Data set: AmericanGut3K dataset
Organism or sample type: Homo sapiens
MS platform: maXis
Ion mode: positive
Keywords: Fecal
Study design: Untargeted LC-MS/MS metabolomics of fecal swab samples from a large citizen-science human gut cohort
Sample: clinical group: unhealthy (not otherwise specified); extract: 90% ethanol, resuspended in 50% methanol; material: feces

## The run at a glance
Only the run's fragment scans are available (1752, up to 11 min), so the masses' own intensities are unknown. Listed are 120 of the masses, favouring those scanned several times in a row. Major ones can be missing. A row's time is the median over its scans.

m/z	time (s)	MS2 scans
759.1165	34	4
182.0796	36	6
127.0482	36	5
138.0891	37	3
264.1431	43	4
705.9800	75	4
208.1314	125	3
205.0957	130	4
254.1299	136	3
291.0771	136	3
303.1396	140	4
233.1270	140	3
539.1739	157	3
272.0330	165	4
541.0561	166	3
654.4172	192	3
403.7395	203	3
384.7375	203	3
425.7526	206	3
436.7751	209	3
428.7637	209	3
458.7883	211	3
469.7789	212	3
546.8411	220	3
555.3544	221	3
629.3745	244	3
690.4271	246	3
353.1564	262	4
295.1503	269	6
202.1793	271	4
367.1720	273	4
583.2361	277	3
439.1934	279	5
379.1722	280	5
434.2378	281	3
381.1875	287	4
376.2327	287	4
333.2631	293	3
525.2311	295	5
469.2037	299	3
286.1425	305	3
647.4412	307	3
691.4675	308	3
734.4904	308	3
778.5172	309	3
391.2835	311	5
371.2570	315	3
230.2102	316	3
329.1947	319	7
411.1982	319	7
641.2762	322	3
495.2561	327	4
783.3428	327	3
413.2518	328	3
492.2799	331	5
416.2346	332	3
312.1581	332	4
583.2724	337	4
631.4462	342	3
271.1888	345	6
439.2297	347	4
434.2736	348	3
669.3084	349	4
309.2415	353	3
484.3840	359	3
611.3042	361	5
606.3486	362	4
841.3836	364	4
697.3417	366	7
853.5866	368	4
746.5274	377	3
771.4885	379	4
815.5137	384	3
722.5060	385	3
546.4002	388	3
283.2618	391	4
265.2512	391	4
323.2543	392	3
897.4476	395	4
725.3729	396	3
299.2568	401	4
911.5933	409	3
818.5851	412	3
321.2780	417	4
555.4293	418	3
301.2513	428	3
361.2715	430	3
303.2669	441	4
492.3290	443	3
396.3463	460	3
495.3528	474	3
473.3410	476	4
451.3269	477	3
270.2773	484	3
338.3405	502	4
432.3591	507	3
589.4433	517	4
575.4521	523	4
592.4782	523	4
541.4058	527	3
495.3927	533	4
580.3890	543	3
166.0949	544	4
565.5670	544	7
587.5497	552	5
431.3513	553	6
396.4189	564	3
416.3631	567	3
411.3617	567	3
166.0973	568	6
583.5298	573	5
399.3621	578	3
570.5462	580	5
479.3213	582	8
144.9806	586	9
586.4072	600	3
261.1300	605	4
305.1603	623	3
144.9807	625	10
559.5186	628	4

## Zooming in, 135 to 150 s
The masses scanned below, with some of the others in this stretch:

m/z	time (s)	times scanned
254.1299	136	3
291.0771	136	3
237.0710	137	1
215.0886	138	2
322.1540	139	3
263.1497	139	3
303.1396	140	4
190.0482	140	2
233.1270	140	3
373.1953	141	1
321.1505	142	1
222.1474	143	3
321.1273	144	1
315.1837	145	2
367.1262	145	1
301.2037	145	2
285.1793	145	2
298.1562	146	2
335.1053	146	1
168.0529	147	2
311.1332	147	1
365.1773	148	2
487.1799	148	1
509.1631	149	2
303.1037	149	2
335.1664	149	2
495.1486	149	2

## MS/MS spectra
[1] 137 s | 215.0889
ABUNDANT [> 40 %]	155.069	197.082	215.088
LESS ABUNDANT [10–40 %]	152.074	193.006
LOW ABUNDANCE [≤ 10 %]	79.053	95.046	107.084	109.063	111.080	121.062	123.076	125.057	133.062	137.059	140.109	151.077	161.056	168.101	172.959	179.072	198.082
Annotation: Ion C8H16NaO5+, likely [M+Na]+ of C8H16O5; structure open.
Assigned peaks: 79.053 = C6H7+ | 95.046 = C4H8NaO+ | 107.084 = C8H11+ | 109.063 = C7H9O+ | 111.080 = C7H11O+ | 121.062 = C6H10NaO+ (loss of C2H6O4) | 123.076 = C6H12NaO+ (loss of C2H4O4) | 125.057 = C7H9O2+ | 137.059 = C8H9O2+ | 155.069 = C8H11O3+ | 215.088 = C8H16NaO5+ (precursor)

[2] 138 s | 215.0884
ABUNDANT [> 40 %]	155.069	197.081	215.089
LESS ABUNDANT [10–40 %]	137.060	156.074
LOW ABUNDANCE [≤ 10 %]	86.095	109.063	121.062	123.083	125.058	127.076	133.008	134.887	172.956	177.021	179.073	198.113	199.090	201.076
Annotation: Formula: undetermined. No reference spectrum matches.

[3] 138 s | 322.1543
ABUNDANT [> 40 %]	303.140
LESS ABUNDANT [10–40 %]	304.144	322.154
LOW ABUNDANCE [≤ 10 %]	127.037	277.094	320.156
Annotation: Tentative composition C19H20N3O2+. This scan alone may not settle the call.

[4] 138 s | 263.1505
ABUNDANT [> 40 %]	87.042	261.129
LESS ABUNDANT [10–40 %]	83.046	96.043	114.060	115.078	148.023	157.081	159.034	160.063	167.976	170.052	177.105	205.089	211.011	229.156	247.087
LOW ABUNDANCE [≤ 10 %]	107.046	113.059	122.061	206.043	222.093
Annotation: Tentative composition C12H23O6+. This scan alone may not settle the call.

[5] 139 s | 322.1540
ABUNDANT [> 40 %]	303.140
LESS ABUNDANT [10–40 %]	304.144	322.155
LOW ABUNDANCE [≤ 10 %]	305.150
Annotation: Tentative composition C19H20N3O2+. This scan alone may not settle the call.

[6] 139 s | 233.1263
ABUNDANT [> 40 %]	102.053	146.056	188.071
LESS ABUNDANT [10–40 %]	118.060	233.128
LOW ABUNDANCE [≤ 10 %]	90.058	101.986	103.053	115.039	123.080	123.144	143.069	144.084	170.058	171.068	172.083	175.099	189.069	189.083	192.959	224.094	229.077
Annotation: Small ions: 123.080 C8H11O+, 103.053 C8H7+, 102.053 C4H8NO2+. Formula: undetermined. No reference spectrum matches.

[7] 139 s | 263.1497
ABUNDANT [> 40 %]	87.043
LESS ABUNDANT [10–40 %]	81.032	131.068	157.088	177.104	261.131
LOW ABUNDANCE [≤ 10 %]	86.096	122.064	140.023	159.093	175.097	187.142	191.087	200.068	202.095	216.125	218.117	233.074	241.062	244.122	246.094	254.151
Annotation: Tentative composition C12H23O6+. This scan alone may not settle the call.
Assigned peaks: 81.032 = C5H5O+ | 87.043 = C4H7O2+ | 131.068 = C6H11O3+

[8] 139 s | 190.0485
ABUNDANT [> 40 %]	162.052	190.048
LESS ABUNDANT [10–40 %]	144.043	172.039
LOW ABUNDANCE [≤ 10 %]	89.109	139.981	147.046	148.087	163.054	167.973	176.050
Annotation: Tentative composition C10H8NO3+. This scan alone may not settle the call.

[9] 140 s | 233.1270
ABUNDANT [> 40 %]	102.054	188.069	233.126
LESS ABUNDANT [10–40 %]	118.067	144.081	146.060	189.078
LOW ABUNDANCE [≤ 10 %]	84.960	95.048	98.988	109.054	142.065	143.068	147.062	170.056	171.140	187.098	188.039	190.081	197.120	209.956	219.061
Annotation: Tentatively 2-(dimethylamino)-3-(1H-indol-3-yl)propanoic acid, CN(C)C(Cc1c[nH]c2ccccc12)C(=O)O (C13H16N2O2, [M+H]+). Likely class: Indoles and derivatives. This scan alone may not settle the call.
Assigned peaks: 102.054 = C4H8NO2+ | 188.069 = C11H10NO2+ (loss of C2H7N) | 189.078 = C11H11NO2+• | 233.126 = C13H17N2O2+ (precursor)
Candidates for C13H16N2O2 [M+H]+, with the chance of each: 2-(dimethylamino)-3-(1H-indol-3-yl)propanoic acid, CN(C)C(Cc1c[nH]c2ccccc12)C(=O)O: 0.58 | not listed: 0.42

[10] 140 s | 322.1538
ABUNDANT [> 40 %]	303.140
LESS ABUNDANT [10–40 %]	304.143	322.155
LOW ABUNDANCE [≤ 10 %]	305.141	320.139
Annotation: Tentative composition C19H20N3O2+. This scan alone may not settle the call.

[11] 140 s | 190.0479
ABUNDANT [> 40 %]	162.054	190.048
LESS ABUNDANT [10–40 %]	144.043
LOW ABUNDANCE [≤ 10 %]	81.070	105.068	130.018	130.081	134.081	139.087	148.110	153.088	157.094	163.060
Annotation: Small ions: 81.070 C6H9+. Formula: undetermined. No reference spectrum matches.

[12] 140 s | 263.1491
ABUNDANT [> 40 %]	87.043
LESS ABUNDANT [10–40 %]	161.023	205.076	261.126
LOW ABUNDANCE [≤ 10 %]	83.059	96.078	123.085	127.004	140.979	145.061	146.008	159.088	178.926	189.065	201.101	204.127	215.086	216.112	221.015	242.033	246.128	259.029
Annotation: Tentative composition C12H23O6+. This scan alone may not settle the call.
Assigned peaks: 87.043 = C4H7O2+

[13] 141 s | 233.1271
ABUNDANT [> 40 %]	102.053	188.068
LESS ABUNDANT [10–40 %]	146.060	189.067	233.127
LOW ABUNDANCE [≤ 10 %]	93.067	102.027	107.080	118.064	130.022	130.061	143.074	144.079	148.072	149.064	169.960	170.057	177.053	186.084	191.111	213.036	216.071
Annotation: Likely 2-(dimethylamino)-3-(1H-indol-3-yl)propanoic acid, CN(C)C(Cc1c[nH]c2ccccc12)C(=O)O (C13H16N2O2, [M+H]+). Likely class: Indoles and derivatives. This scan alone may not settle the call.
Assigned peaks: 102.053 = C4H8NO2+ from *C(C(=O)O)N(C)C | 144.079 = C10H10N+ (loss of C3H7NO2) | 170.057 = C11H8NO+ | 188.068 = C11H10NO2+ (loss of C2H7N) | 233.127 = C13H17N2O2+ (precursor)
Candidates for C13H16N2O2 [M+H]+, with the chance of each: 2-(dimethylamino)-3-(1H-indol-3-yl)propanoic acid, CN(C)C(Cc1c[nH]c2ccccc12)C(=O)O: 0.73 | not listed: 0.27

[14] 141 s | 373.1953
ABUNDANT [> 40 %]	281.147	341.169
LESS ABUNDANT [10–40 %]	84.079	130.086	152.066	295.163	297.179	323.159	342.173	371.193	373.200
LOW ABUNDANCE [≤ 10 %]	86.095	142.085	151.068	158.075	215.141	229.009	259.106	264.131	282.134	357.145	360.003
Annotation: Small ions: 86.095 C5H12N+, 84.079 C5H10N+. Formula: undetermined. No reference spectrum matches.

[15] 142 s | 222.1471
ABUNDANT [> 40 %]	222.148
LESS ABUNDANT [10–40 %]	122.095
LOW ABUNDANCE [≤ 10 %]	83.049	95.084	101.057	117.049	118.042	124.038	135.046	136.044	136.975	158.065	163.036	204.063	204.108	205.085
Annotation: Small ions: 124.038 C6H6NO2+, 122.095 C8H12N+, 83.049 C5H7O+. Formula: undetermined. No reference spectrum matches.

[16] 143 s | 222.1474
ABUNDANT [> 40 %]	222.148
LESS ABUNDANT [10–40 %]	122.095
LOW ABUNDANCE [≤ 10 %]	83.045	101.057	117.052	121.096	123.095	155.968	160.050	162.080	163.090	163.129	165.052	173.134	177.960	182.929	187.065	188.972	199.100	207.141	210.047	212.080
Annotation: Tentative composition C13H20NO2+. This scan alone may not settle the call.
Assigned peaks: 122.095 = C8H12N+ | 222.148 = C13H20NO2+ (precursor)

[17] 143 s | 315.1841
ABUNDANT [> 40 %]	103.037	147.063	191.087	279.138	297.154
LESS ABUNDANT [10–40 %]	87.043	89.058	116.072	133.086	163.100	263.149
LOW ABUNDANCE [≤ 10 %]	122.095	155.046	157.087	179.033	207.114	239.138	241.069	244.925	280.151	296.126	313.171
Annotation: Small ions: 122.095 C8H12N+, 103.037 C4H7O3+, 89.058 C4H9O2+, 87.043 C4H7O2+. Often a marker: 89.058 (polyethylene glycol unit); isomers are possible. Formula: undetermined. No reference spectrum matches.

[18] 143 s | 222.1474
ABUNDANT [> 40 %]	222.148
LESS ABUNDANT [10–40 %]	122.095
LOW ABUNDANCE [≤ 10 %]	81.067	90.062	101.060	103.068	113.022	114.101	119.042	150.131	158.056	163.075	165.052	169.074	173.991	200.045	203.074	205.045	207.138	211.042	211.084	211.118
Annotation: Tentative composition C13H20NO2+. This scan alone may not settle the call.
Assigned peaks: 122.095 = C8H12N+ | 222.148 = C13H20NO2+ (precursor)

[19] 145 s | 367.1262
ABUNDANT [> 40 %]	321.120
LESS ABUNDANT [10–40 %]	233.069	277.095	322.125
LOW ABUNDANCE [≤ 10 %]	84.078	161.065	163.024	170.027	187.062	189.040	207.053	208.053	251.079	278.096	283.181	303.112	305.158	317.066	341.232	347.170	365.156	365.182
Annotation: Tentative composition C20H19N2O5+. This scan alone may not settle the call.
Assigned peaks: 233.069 = C15H9N2O+ | 251.079 = C15H11N2O2+ | 277.095 = C17H13N2O2+ (loss of C3H6O3) | 321.120 = C19H17N2O3+ (loss of CH2O2)

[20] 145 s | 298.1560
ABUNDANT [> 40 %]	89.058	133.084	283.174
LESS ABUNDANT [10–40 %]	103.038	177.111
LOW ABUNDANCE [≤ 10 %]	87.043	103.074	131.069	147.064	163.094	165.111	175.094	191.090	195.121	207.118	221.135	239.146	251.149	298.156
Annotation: Small ions: 89.058 C4H9O2+, 87.043 C4H7O2+. Often a marker: 89.058 (polyethylene glycol unit); isomers are possible. Formula: undetermined. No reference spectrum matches.

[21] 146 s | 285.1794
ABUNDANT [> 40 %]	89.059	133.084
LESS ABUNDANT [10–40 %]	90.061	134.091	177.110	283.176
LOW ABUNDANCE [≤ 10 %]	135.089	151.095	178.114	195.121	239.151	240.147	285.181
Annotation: Tentative composition C14H25N2O4+. This ion alone may not settle the call.

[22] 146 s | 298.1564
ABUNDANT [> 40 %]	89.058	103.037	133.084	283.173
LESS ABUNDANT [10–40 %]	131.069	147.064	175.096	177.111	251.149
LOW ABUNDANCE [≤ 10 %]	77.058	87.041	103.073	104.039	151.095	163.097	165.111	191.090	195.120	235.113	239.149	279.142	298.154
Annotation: Small ions: 89.058 C4H9O2+. Often a marker: 89.058 (polyethylene glycol unit); isomers are possible. Formula: undetermined. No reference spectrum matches.

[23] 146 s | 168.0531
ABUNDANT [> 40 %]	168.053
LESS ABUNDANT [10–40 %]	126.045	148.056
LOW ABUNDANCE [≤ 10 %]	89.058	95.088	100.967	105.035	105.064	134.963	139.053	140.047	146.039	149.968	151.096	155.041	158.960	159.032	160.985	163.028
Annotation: Small ions: 105.064 C3H9N2O2+, 89.058 C4H9O2+. Formula: undetermined. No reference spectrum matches.

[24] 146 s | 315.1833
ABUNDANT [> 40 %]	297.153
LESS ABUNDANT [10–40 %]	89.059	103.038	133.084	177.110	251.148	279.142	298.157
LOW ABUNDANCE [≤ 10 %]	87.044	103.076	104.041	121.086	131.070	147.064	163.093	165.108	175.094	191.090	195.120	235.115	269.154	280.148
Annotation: Probably not a sample metabolite as such: magnesium adduct ion, MgC15H31O3S+.

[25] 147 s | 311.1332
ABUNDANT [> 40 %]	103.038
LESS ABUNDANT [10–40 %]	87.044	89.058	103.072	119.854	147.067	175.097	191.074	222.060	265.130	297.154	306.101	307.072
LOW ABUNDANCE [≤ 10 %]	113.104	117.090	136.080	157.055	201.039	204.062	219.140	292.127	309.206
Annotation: Tentative composition C12H23O9+.

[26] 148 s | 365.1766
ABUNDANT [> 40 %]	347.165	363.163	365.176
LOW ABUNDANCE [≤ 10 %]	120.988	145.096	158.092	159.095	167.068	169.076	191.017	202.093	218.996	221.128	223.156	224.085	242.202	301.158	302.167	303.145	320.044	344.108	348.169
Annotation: Tentative composition C21H22FN4O+. This scan alone may not settle the call.

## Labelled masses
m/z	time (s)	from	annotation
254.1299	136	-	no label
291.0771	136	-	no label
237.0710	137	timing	probably [M+2Na-H]+ of the molecule that gives 215.0886 (C8H16O5)
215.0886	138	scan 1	probably C8H16O5 [M+Na]+
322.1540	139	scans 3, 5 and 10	tentatively C19H20N3O2+
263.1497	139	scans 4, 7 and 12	tentatively C12H23O6+
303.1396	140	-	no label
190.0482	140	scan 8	tentatively C10H8NO3+
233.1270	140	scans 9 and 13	likely 2-(dimethylamino)-3-(1H-indol-3-yl)propanoic acid, C13H16N2O2 [M+H]+
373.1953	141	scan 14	no label
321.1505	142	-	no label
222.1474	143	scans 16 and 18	tentatively C13H20NO2+
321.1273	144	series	probably a PEG-type polymer or detergent, in a series with steps of C2H4O
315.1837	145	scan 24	probably a magnesium adduct ion
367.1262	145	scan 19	tentatively C20H19N2O5+
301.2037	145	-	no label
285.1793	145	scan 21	tentatively C14H25N2O4+
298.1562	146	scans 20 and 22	no label
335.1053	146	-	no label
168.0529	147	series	probably a PEG-type polymer or detergent, in a series with steps of C2H4O
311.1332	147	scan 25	tentatively C12H23O9+
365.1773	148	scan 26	tentatively C21H22FN4O+
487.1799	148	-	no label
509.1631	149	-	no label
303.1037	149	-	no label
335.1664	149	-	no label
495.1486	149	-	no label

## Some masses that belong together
- At 138 s, 2 masses probably come from one molecule, C8H16O5: 215.0886 [M+Na]+ and 237.0710 [M+2Na-H]+.